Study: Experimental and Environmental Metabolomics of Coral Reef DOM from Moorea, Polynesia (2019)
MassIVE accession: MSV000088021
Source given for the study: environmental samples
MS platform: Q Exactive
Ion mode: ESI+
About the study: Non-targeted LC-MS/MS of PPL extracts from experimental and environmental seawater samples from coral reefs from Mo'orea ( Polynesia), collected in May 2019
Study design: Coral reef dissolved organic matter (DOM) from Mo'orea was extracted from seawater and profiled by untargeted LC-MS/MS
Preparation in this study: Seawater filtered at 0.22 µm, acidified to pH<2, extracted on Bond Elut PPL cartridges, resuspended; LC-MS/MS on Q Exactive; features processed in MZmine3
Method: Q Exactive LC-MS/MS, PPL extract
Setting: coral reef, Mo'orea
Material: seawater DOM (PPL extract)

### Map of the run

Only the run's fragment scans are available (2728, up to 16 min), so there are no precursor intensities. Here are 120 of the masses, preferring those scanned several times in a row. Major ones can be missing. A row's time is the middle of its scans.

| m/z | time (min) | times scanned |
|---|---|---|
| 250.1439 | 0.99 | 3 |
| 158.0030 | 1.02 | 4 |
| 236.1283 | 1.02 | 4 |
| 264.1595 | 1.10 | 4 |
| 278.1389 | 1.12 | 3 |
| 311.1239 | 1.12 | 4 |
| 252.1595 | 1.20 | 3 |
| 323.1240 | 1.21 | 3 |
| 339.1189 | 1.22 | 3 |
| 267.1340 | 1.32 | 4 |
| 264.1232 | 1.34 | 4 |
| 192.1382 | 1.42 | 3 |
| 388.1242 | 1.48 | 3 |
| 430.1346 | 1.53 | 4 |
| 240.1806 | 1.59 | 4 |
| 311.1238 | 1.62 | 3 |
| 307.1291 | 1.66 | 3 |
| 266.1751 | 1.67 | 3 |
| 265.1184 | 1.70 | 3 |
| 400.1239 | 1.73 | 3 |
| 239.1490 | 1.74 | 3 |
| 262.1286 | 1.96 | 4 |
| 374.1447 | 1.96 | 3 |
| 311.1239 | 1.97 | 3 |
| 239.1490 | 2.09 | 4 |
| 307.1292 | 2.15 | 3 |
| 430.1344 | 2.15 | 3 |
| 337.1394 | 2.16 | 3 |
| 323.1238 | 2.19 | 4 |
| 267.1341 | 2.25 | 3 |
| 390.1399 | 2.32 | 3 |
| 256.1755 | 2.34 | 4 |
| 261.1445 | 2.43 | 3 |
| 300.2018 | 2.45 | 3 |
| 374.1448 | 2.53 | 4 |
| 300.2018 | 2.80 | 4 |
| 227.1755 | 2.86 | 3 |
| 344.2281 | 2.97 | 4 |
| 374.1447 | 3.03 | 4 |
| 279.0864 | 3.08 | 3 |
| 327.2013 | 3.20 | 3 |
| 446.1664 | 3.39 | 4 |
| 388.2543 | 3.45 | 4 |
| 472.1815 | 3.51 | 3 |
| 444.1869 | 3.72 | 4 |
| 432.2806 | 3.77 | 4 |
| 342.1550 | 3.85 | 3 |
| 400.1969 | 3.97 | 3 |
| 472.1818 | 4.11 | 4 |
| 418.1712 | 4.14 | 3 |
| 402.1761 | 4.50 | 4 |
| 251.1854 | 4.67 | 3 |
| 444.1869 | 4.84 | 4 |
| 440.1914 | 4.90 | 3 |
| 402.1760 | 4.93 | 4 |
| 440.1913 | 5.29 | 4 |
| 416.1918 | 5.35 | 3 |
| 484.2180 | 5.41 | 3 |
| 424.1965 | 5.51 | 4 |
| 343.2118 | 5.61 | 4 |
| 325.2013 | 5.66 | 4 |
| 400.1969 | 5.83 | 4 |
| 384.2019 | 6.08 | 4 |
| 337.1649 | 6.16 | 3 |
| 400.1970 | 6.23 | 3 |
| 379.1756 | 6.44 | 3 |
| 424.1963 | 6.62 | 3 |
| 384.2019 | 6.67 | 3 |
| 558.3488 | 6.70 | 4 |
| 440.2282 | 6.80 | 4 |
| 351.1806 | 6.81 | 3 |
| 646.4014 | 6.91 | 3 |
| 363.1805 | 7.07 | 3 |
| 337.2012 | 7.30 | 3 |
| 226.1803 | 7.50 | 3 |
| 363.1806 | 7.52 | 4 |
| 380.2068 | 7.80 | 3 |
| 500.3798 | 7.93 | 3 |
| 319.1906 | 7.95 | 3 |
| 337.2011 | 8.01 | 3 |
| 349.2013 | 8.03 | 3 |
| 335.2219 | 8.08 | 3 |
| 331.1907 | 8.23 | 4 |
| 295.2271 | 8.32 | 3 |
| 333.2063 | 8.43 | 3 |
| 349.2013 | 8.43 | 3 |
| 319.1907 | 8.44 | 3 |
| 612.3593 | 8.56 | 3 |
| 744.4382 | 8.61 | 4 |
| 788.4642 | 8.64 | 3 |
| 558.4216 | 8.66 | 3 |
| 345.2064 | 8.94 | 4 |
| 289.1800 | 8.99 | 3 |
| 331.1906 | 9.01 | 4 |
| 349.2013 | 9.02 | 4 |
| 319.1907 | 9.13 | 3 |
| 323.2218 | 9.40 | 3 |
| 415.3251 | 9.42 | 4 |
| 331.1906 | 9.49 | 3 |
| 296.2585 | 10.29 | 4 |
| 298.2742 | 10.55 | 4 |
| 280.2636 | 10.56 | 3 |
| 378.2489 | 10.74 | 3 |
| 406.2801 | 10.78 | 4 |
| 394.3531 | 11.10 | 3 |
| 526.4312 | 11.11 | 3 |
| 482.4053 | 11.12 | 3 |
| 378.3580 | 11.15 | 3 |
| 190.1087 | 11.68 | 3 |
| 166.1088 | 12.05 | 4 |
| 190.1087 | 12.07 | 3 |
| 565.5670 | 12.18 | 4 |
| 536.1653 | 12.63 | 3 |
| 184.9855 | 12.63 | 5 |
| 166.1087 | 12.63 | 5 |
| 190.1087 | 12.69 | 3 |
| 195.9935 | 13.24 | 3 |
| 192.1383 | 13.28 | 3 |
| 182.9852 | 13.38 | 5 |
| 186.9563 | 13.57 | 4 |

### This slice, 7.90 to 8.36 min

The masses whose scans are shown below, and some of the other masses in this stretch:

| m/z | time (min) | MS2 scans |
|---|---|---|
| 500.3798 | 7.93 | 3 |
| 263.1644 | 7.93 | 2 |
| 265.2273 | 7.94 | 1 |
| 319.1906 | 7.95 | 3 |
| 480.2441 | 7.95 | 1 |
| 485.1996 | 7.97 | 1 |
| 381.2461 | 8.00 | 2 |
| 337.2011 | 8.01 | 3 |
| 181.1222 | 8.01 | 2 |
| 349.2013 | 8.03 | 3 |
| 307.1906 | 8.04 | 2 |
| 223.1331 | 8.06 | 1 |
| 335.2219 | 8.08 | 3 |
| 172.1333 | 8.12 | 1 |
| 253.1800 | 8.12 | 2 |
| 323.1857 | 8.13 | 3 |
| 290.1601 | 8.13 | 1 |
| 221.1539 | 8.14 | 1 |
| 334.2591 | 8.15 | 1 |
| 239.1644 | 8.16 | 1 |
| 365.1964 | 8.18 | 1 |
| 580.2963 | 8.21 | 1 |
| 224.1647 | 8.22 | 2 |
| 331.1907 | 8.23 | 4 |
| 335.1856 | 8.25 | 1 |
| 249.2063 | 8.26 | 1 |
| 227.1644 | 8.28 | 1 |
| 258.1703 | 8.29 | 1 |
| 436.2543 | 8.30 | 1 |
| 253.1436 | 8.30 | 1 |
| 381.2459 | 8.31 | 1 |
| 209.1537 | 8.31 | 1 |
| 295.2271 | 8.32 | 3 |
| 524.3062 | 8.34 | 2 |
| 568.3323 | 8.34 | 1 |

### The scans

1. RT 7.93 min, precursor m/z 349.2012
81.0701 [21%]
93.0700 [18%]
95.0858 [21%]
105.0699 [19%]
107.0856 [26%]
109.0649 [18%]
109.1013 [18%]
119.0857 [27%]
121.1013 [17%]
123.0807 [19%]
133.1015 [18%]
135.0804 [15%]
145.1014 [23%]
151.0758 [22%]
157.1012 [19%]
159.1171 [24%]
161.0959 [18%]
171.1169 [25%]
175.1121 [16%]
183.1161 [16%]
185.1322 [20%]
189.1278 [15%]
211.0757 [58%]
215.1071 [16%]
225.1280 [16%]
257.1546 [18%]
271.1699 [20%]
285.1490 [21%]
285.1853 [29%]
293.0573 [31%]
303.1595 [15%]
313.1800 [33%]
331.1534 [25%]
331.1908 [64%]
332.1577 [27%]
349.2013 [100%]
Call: C20H29O5+; most likely C20H28O5 as [M+H]+. No structure assigned. Estimated probability 0.78.
Peaks: 349.2013 C20H29O5+ (precursor) | 331.1908 C20H27O4+ (loss of H2O) | 313.1800 C20H25O3+ (loss of 2 H2O) | 303.1595 C18H23O4+ (loss of C2H6O) | 285.1853 C19H25O2+ (loss of CH2O2 + H2O) | 285.1490 C18H21O3+ | 271.1699 C18H23O2+ (loss of C2H6O3) | 257.1546 C17H21O2+ (loss of C3H8O3) | 215.1071 C14H15O2+ | 189.1278 C13H17O+ | 185.1322 C14H17+ | 183.1161 C14H15+ | 175.1121 C12H15O+ | 171.1169 C13H15+ | 161.0959 C11H13O+ | 159.1171 C12H15+ | 157.1012 C12H13+ | 151.0758 C9H11O2+ | 145.1014 C11H13+ | 135.0804 C9H11O+ | 133.1015 C10H13+ | 123.0807 C8H11O+ | 121.1013 C9H13+ | 119.0857 C9H11+ | 109.1013 C8H13+ | 109.0649 C7H9O+ | 107.0856 C8H11+ | 105.0699 C8H9+ | 95.0858 C7H11+ | 93.0700 C7H9+ | 81.0701 C6H9+

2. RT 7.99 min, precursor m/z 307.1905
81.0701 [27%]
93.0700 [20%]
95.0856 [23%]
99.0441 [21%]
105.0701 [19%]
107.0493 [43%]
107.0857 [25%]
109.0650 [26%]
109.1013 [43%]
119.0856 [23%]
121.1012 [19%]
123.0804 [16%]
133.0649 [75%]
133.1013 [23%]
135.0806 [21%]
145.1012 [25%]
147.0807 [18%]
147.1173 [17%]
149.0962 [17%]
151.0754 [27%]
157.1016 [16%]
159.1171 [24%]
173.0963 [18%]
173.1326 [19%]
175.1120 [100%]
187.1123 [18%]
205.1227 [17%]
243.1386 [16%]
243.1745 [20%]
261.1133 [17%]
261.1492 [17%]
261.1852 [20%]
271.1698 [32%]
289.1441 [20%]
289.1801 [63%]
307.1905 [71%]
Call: Ion formula C18H27O4+; adduct and structure open. Estimated probability 0.99.
Peaks: 307.1905 C18H27O4+ (precursor) | 289.1801 C18H25O3+ (loss of H2O) | 271.1698 C18H23O2+ (loss of 2 H2O) | 261.1852 C17H25O2+ (loss of CH2O2) | 261.1492 C16H21O3+ (loss of C2H6O) | 243.1745 C17H23O+ (loss of CH2O2 + H2O) | 243.1386 C16H19O2+ | 205.1227 C13H17O2+ | 187.1123 C13H15O+ | 175.1120 C12H15O+ | 173.1326 C13H17+ | 173.0963 C12H13O+ | 159.1171 C12H15+ | 157.1016 C12H13+ | 151.0754 C9H11O2+ | 149.0962 C10H13O+ | 147.1173 C11H15+ | 147.0807 C10H11O+ | 145.1012 C11H13+ | 135.0806 C9H11O+ | 133.1013 C10H13+ | 133.0649 C9H9O+ | 123.0804 C8H11O+ | 121.1012 C9H13+ | 119.0856 C9H11+ | 109.1013 C8H13+ | 109.0650 C7H9O+ | 107.0857 C8H11+ | 107.0493 C7H7O+ | 105.0701 C8H9+ | 99.0441 C5H7O2+ | 95.0856 C7H11+ | 93.0700 C7H9+ | 81.0701 C6H9+

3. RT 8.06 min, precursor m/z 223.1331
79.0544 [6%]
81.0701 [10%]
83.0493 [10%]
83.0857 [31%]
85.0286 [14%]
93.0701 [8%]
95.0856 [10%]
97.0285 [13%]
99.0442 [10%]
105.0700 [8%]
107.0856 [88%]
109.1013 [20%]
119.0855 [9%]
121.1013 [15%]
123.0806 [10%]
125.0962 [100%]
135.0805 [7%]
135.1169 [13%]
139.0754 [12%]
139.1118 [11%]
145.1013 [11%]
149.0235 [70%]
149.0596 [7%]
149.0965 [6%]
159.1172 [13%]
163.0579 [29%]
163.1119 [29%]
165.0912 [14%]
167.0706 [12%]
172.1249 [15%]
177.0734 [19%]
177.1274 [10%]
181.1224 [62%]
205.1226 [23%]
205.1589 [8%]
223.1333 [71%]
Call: Ion formula C13H19O3+; adduct and structure open. Estimated probability 1.00.
Peaks: 223.1333 C13H19O3+ (precursor) | 205.1226 C13H17O2+ (loss of H2O) | 181.1224 C11H17O2+ (loss of C2H2O) | 177.1274 C12H17O+ (loss of CH2O2) | 167.0706 C9H11O3+ (loss of C4H8) | 165.0912 C10H13O2+ (loss of C3H6O) | 163.1119 C11H15O+ (loss of C2H4O2) | 159.1172 C12H15+ (loss of CH2O2 + H2O) | 149.0965 C10H13O+ (loss of C3H6O2) | 149.0596 C9H9O2+ (loss of C4H10O) | 145.1013 C11H13+ (loss of C2H6O3) | 139.1118 C9H15O+ (loss of C4H4O2) | 139.0754 C8H11O2+ (loss of C5H8O) | 135.1169 C10H15+ (loss of C3H4O3) | 135.0805 C9H11O+ (loss of C4H8O2) | 125.0962 C8H13O+ (loss of C5H6O2) | 123.0806 C8H11O+ | 121.1013 C9H13+ | 119.0855 C9H11+ | 109.1013 C8H13+ | 107.0856 C8H11+ | 105.0700 C8H9+ | 99.0442 C5H7O2+ | 97.0285 C5H5O2+ | 95.0856 C7H11+ | 93.0701 C7H9+ | 85.0286 C4H5O2+ | 83.0857 C6H11+ | 83.0493 C5H7O+ | 81.0701 C6H9+ | 79.0544 C6H7+

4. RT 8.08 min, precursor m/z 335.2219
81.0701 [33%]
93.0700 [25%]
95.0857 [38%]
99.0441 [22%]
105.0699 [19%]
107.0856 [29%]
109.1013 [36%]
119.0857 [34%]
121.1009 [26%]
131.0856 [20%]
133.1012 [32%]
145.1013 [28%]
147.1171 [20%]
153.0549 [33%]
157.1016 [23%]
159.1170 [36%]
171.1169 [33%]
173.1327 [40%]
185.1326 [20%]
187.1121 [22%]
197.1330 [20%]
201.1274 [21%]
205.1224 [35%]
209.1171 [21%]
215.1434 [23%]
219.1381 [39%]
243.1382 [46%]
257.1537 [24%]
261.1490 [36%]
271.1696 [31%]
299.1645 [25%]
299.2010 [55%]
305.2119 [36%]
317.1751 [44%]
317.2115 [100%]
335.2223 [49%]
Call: Ion formula C20H31O4+; adduct and structure open. Estimated probability 1.00.
Peaks: 335.2223 C20H31O4+ (precursor) | 317.2115 C20H29O3+ (loss of H2O) | 305.2119 C19H29O3+ (loss of CH2O) | 299.2010 C20H27O2+ (loss of 2 H2O) | 271.1696 C18H23O2+ | 261.1490 C16H21O3+ (loss of C4H10O) | 257.1537 C17H21O2+ | 219.1381 C14H19O2+ | 215.1434 C15H19O+ | 209.1171 C12H17O3+ | 205.1224 C13H17O2+ | 201.1274 C14H17O+ | 187.1121 C13H15O+ | 185.1326 C14H17+ | 173.1327 C13H17+ | 171.1169 C13H15+ | 159.1170 C12H15+ | 157.1016 C12H13+ | 153.0549 C8H9O3+ | 147.1171 C11H15+ | 145.1013 C11H13+ | 133.1012 C10H13+ | 131.0856 C10H11+ | 121.1009 C9H13+ | 119.0857 C9H11+ | 109.1013 C8H13+ | 107.0856 C8H11+ | 105.0699 C8H9+ | 99.0441 C5H7O2+ | 95.0857 C7H11+ | 93.0700 C7H9+ | 81.0701 C6H9+

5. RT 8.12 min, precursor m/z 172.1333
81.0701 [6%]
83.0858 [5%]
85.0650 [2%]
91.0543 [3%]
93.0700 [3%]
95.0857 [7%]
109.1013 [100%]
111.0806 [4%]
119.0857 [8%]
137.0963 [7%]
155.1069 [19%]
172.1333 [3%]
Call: C9H18NO2+; most likely C9H14O2 as [M+NH4]+. No structure assigned. Estimated probability 0.83.
Peaks: 172.1333 C9H18NO2+ (precursor) | 155.1069 C9H15O2+ (loss of NH3) | 137.0963 C9H13O+ (loss of H2O + NH3) | 119.0857 C9H11+ (loss of 2 H2O + NH3) | 111.0806 C7H11O+ (loss of C2H7NO) | 109.1013 C8H13+ (loss of CH5NO2) | 95.0857 C7H11+ (loss of C2H7NO2) | 83.0858 C6H11+ (loss of C3H7NO2) | 81.0701 C6H9+ (loss of C3H9NO2)

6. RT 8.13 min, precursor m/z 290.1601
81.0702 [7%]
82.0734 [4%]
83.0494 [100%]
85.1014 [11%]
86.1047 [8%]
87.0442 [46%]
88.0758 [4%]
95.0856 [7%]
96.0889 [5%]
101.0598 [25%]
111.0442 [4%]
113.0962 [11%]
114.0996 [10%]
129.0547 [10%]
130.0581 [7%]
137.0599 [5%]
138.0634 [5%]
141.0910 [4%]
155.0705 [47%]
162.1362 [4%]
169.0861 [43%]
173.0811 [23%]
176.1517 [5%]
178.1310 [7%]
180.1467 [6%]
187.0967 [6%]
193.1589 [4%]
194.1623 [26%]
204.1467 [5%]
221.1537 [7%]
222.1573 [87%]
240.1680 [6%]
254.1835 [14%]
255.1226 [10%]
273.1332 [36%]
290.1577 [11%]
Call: C13H24NO6+; most likely C13H20O6 as [M+NH4]+. No structure assigned. Estimated probability 0.99.
Peaks: 290.1577 C13H24NO6+ (precursor) | 273.1332 C13H21O6+ (loss of NH3) | 255.1226 C13H19O5+ (loss of H2O + NH3) | 187.0967 C9H15O4+ | 173.0811 C8H13O4+ | 169.0861 C9H13O3+ | 155.0705 C8H11O3+ | 141.0910 C8H13O2+ | 137.0599 C8H9O2+ | 129.0547 C6H9O3+ | 113.0962 C7H13O+ | 111.0442 C6H7O2+ | 101.0598 C5H9O2+ | 95.0856 C7H11+ | 87.0442 C4H7O2+ | 85.1014 C6H13+ | 83.0494 C5H7O+ | 81.0702 C6H9+
Ranked candidates for C13H20O6 [M+NH4]+: CCC1CC(=O)OC(C)CC(=O)OC(C)CC(=O)O1, p=0.07 | CC1CCC(=O)OC(C)CC(=O)OC(C)CC(=O)O1 (in silico), p=0.06 | something else, p=0.87

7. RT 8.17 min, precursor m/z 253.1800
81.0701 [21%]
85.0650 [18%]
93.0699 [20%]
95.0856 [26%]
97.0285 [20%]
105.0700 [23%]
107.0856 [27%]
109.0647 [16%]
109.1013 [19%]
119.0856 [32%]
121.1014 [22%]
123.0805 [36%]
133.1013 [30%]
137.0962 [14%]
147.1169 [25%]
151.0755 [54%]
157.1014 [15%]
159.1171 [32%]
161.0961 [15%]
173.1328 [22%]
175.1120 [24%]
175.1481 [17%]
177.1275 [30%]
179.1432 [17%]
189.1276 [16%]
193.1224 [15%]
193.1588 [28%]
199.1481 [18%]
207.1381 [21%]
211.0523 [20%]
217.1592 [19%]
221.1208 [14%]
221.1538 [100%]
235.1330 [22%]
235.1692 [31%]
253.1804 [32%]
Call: Ion formula C15H25O3+; adduct and structure open. Estimated probability 1.00.
Peaks: 253.1804 C15H25O3+ (precursor) | 235.1692 C15H23O2+ (loss of H2O) | 221.1538 C14H21O2+ (loss of CH4O) | 217.1592 C15H21O+ (loss of 2 H2O) | 207.1381 C13H19O2+ (loss of C2H6O) | 199.1481 C15H19+ (loss of 3 H2O) | 193.1588 C13H21O+ (loss of C2H4O2) | 193.1224 C12H17O2+ (loss of C3H8O) | 189.1276 C13H17O+ | 179.1432 C12H19O+ (loss of C3H6O2) | 177.1275 C12H17O+ (loss of C3H8O2) | 175.1481 C13H19+ (loss of C2H6O3) | 175.1120 C12H15O+ | 173.1328 C13H17+ | 159.1171 C12H15+ | 157.1014 C12H13+ | 151.0755 C9H11O2+ | 147.1169 C11H15+ | 137.0962 C9H13O+ | 133.1013 C10H13+ | 123.0805 C8H11O+ | 121.1014 C9H13+ | 119.0856 C9H11+ | 109.1013 C8H13+ | 109.0647 C7H9O+ | 107.0856 C8H11+ | 105.0700 C8H9+ | 97.0285 C5H5O2+ | 95.0856 C7H11+ | 93.0699 C7H9+ | 85.0650 C5H9O+ | 81.0701 C6H9+

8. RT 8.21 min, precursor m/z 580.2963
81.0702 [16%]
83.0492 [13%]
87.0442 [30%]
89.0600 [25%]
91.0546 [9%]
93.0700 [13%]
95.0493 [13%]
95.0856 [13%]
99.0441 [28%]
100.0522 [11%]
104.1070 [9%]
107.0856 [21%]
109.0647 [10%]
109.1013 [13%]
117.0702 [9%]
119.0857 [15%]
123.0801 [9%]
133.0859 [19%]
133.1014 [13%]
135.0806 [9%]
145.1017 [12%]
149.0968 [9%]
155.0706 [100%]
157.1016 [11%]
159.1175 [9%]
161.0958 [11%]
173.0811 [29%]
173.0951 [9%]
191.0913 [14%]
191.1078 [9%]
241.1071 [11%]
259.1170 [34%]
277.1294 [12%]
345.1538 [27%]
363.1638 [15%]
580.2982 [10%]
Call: C26H46NO13+; most likely C26H42O13 as [M+NH4]+. No structure assigned. Estimated probability 0.96. Likely class: Carboxylic acids and derivatives.
Peaks: 580.2982 C26H46NO13+ (precursor) | 345.1538 C16H25O8+ | 277.1294 C12H21O7+ | 259.1170 C12H19O6+ | 241.1071 C12H17O5+ | 191.1078 C12H15O2+ | 191.0913 C8H15O5+ | 173.0811 C8H13O4+ | 161.0958 C11H13O+ | 159.1175 C12H15+ | 157.1016 C12H13+ | 155.0706 C8H11O3+ | 149.0968 C10H13O+ | 145.1017 C11H13+ | 135.0806 C9H11O+ | 133.1014 C10H13+ | 133.0859 C6H13O3+ | 123.0801 C8H11O+ | 119.0857 C9H11+ | 117.0702 C9H9+ | 109.1013 C8H13+ | 109.0647 C7H9O+ | 107.0856 C8H11+ | 99.0441 C5H7O2+ | 95.0856 C7H11+ | 95.0493 C6H7O+ | 93.0700 C7H9+ | 91.0546 C7H7+ | 89.0600 C4H9O2+ | 87.0442 C4H7O2+ | 83.0492 C5H7O+ | 81.0702 C6H9+
Ranked candidates for C26H42O13 [M+NH4]+: CCOC(=O)CC(C)OC(=O)CC(C)OC(=O)CC(C)OC(=O)CC(C)OC(=O)CC(C)OC(=O)CC(C)O (in silico), p=0.13 | something else, p=0.87

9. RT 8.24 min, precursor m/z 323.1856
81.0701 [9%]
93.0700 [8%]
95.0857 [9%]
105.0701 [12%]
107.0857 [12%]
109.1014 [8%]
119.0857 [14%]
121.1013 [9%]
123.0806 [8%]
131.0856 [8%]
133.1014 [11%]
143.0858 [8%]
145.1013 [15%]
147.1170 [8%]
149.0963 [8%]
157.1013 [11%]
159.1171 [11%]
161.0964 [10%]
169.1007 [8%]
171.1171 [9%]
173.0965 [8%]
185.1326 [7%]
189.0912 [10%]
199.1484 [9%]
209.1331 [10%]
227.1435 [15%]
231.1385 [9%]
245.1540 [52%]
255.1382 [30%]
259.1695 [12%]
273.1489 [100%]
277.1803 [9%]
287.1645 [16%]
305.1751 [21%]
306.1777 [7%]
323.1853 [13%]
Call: C18H27O5+; most likely C18H26O5 as [M+H]+. No structure assigned. Estimated probability 0.90.
Peaks: 323.1853 C18H27O5+ (precursor) | 305.1751 C18H25O4+ (loss of H2O) | 287.1645 C18H23O3+ (loss of 2 H2O) | 277.1803 C17H25O3+ (loss of CH2O2) | 273.1489 C17H21O3+ | 259.1695 C17H23O2+ (loss of CH2O2 + H2O) | 255.1382 C17H19O2+ | 245.1540 C16H21O2+ (loss of C2H6O3) | 231.1385 C15H19O2+ (loss of C3H8O3) | 227.1435 C16H19O+ | 209.1331 C16H17+ | 199.1484 C15H19+ | 189.0912 C12H13O2+ | 185.1326 C14H17+ | 173.0965 C12H13O+ | 171.1171 C13H15+ | 169.1007 C13H13+ | 161.0964 C11H13O+ | 159.1171 C12H15+ | 157.1013 C12H13+ | 149.0963 C10H13O+ | 147.1170 C11H15+ | 145.1013 C11H13+ | 143.0858 C11H11+ | 133.1014 C10H13+ | 131.0856 C10H11+ | 123.0806 C8H11O+ | 121.1013 C9H13+ | 119.0857 C9H11+ | 109.1014 C8H13+ | 107.0857 C8H11+ | 105.0701 C8H9+ | 95.0857 C7H11+ | 93.0700 C7H9+ | 81.0701 C6H9+

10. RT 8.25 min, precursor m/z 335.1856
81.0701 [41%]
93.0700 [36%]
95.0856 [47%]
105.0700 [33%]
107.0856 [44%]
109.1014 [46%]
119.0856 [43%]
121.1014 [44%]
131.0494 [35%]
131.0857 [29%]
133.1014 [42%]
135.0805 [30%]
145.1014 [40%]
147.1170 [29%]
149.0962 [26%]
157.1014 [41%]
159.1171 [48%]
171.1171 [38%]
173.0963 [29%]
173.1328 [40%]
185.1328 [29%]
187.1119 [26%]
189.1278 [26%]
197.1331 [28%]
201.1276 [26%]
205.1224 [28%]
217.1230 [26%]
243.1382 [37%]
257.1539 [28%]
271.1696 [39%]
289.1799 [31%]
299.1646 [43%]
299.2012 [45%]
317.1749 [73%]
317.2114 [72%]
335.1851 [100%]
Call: Ion formula C19H27O5+; adduct and structure open. Estimated probability 0.99.
Peaks: 335.1851 C19H27O5+ (precursor) | 317.1749 C19H25O4+ (loss of H2O) | 299.1646 C19H23O3+ (loss of 2 H2O) | 289.1799 C18H25O3+ (loss of CH2O2) | 271.1696 C18H23O2+ (loss of CH2O2 + H2O) | 257.1539 C17H21O2+ (loss of C2H6O3) | 243.1382 C16H19O2+ (loss of C3H8O3) | 217.1230 C14H17O2+ | 205.1224 C13H17O2+ | 201.1276 C14H17O+ | 197.1331 C15H17+ | 189.1278 C13H17O+ | 187.1119 C13H15O+ | 185.1328 C14H17+ | 173.1328 C13H17+ | 173.0963 C12H13O+ | 171.1171 C13H15+ | 159.1171 C12H15+ | 157.1014 C12H13+ | 149.0962 C10H13O+ | 147.1170 C11H15+ | 145.1014 C11H13+ | 135.0805 C9H11O+ | 133.1014 C10H13+ | 131.0857 C10H11+ | 131.0494 C9H7O+ | 121.1014 C9H13+ | 119.0856 C9H11+ | 109.1014 C8H13+ | 107.0856 C8H11+ | 105.0700 C8H9+ | 95.0856 C7H11+ | 93.0700 C7H9+ | 81.0701 C6H9+

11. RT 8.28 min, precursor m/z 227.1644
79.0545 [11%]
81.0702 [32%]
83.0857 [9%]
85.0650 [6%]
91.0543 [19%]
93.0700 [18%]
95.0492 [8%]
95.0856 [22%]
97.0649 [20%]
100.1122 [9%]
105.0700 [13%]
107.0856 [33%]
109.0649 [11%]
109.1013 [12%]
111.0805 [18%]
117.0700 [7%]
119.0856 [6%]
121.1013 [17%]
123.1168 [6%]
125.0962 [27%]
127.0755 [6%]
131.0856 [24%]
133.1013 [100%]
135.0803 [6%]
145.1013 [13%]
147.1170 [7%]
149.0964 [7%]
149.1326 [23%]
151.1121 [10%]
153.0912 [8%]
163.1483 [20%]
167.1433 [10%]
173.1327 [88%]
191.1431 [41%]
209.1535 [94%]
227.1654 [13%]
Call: Ion formula C13H23O3+; adduct and structure open. Estimated probability 1.00.
Peaks: 227.1654 C13H23O3+ (precursor) | 209.1535 C13H21O2+ (loss of H2O) | 191.1431 C13H19O+ (loss of 2 H2O) | 173.1327 C13H17+ (loss of 3 H2O) | 167.1433 C11H19O+ (loss of C2H4O2) | 163.1483 C12H19+ (loss of CH2O2 + H2O) | 153.0912 C9H13O2+ (loss of C4H10O) | 151.1121 C10H15O+ (loss of C3H8O2) | 149.1326 C11H17+ (loss of C2H6O3) | 149.0964 C10H13O+ | 147.1170 C11H15+ | 145.1013 C11H13+ | 133.1013 C10H13+ | 131.0856 C10H11+ | 127.0755 C7H11O2+ | 125.0962 C8H13O+ | 123.1168 C9H15+ | 121.1013 C9H13+ | 119.0856 C9H11+ | 117.0700 C9H9+ | 111.0805 C7H11O+ | 109.1013 C8H13+ | 109.0649 C7H9O+ | 107.0856 C8H11+ | 105.0700 C8H9+ | 97.0649 C6H9O+ | 95.0856 C7H11+ | 95.0492 C6H7O+ | 93.0700 C7H9+ | 91.0543 C7H7+ | 85.0650 C5H9O+ | 83.0857 C6H11+ | 81.0702 C6H9+ | 79.0545 C6H7+

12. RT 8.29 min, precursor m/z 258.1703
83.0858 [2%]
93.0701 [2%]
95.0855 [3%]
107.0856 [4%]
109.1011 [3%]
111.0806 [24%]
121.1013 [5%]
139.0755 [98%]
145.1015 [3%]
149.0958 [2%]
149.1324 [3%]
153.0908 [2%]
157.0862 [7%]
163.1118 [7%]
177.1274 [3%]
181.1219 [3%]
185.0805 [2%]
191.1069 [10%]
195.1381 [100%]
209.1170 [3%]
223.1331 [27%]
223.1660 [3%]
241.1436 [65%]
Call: Ion formula C13H24NO4+; adduct and structure open. Estimated probability 1.00.
Peaks: 241.1436 C13H21O4+ (loss of NH3) | 223.1331 C13H19O3+ (loss of H2O + NH3) | 195.1381 C12H19O2+ (loss of CH5NO2) | 191.1069 C12H15O2+ | 163.1118 C11H15O+ | 157.0862 C8H13O3+ | 139.0755 C8H11O2+ | 121.1013 C9H13+ | 111.0806 C7H11O+ | 107.0856 C8H11+

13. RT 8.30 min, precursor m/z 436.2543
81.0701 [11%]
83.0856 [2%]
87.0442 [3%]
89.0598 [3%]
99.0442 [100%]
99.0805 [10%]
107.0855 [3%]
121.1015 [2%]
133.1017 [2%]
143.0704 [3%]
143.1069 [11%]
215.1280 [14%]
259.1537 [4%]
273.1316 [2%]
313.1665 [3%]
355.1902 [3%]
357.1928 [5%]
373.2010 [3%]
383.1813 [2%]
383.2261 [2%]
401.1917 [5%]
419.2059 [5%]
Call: C20H38NO9+; most likely C20H34O9 as [M+NH4]+. No structure assigned. Estimated probability 0.97.
Peaks: 259.1537 C13H23O5+ | 215.1280 C11H19O4+ | 143.1069 C8H15O2+ | 99.0805 C6H11O+ | 99.0442 C5H7O2+ | 81.0701 C6H9+

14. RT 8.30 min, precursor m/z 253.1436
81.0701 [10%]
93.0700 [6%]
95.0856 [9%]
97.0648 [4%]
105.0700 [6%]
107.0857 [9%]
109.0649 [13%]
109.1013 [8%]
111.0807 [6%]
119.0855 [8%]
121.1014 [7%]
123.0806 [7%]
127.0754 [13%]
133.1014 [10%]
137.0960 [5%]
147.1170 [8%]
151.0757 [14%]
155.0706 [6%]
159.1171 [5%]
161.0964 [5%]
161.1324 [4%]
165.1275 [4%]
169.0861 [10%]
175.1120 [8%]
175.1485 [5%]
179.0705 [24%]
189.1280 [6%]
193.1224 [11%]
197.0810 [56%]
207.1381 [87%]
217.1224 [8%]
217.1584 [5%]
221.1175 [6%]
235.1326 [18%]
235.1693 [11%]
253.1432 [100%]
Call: C14H21O4+; most likely C14H20O4 as [M+H]+. No structure assigned. Estimated probability 0.91.
Peaks: 253.1432 C14H21O4+ (precursor) | 235.1326 C14H19O3+ (loss of H2O) | 221.1175 C13H17O3+ (loss of CH4O) | 217.1224 C14H17O2+ (loss of 2 H2O) | 207.1381 C13H19O2+ (loss of CH2O2) | 197.0810 C10H13O4+ (loss of C4H8) | 193.1224 C12H17O2+ (loss of C2H4O2) | 189.1280 C13H17O+ (loss of CH2O2 + H2O) | 179.0705 C10H11O3+ (loss of C4H10O) | 175.1485 C13H19+ (loss of CH2O4) | 175.1120 C12H15O+ (loss of C2H6O3) | 169.0861 C9H13O3+ (loss of C5H8O) | 165.1275 C11H17O+ (loss of C3H4O3) | 161.1324 C12H17+ (loss of C2H4O4) | 161.0964 C11H13O+ (loss of C3H8O3) | 159.1171 C12H15+ (loss of C2H6O4) | 155.0706 C8H11O3+ (loss of C6H10O) | 151.0757 C9H11O2+ | 147.1170 C11H15+ | 137.0960 C9H13O+ | 133.1014 C10H13+ | 127.0754 C7H11O2+ | 123.0806 C8H11O+ | 121.1014 C9H13+ | 119.0855 C9H11+ | 111.0807 C7H11O+ | 109.1013 C8H13+ | 109.0649 C7H9O+ | 107.0857 C8H11+ | 105.0700 C8H9+ | 97.0648 C6H9O+ | 95.0856 C7H11+ | 93.0700 C7H9+ | 81.0701 C6H9+

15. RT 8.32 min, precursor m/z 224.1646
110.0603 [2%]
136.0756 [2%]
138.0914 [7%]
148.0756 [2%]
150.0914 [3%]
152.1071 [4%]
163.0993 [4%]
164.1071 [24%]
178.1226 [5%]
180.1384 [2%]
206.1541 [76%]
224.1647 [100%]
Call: C13H22NO2+; most likely C13H21NO2 as [M+H]+. No structure assigned. Estimated probability 0.85.
Peaks: 224.1647 C13H22NO2+ (precursor) | 206.1541 C13H20NO+ (loss of H2O) | 178.1226 C11H16NO+ (loss of C2H6O) | 164.1071 C10H14NO+ (loss of C3H8O) | 152.1071 C9H14NO+ (loss of C4H8O) | 138.0914 C8H12NO+ (loss of C5H10O)

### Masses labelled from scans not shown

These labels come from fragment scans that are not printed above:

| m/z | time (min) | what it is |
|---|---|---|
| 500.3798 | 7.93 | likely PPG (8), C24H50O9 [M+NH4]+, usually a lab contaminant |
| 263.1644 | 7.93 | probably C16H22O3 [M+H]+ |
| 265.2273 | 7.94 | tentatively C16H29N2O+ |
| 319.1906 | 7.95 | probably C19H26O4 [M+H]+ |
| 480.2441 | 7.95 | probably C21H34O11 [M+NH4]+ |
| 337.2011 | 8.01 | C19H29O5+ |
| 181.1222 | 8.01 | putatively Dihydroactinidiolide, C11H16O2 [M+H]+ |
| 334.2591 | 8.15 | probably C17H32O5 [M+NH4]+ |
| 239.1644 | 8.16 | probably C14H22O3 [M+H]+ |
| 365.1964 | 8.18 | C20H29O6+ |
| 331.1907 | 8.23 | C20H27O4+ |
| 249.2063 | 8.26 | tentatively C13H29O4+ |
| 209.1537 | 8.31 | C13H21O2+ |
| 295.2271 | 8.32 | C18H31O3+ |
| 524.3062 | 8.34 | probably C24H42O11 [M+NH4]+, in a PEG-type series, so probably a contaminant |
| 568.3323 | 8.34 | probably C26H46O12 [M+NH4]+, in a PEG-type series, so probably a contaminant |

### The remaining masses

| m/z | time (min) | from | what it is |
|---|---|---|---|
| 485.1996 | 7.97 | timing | probably [M+Na]+ of the molecule that gives 480.2441 (C21H34O11) |
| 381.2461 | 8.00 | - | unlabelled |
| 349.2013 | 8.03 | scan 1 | probably C20H28O5 [M+H]+ |
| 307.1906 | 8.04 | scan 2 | C18H27O4+ |
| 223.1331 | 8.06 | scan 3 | C13H19O3+ |
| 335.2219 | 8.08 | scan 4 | C20H31O4+ |
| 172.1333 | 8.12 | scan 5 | probably C9H14O2 [M+NH4]+ |
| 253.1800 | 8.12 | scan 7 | C15H25O3+ |
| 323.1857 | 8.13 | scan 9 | probably C18H26O5 [M+H]+ |
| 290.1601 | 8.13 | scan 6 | probably C13H20O6 [M+NH4]+ |
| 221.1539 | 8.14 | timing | probably [M+H-H2O]+ of the molecule that gives 239.1644 (C14H22O3) |
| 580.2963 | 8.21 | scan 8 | probably C26H42O13 [M+NH4]+ |
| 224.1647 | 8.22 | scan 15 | probably C13H21NO2 [M+H]+ |
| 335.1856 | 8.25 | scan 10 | C19H27O5+ |
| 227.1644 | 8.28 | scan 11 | C13H23O3+ |
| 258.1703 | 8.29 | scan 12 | C13H24NO4+ |
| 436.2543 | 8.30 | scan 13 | probably C20H34O9 [M+NH4]+, in a PEG-type series, so probably a contaminant |
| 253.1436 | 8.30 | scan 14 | probably C14H20O4 [M+H]+ |
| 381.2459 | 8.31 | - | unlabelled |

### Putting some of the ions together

- At 7.95 min, 2 masses probably come from one molecule, C21H34O11: 480.2441 [M+NH4]+ and 485.1996 [M+Na]+.
- At 8.16 min, 2 masses probably come from one molecule, C14H22O3: 239.1644 [M+H]+ and 221.1539 [M+H-H2O]+.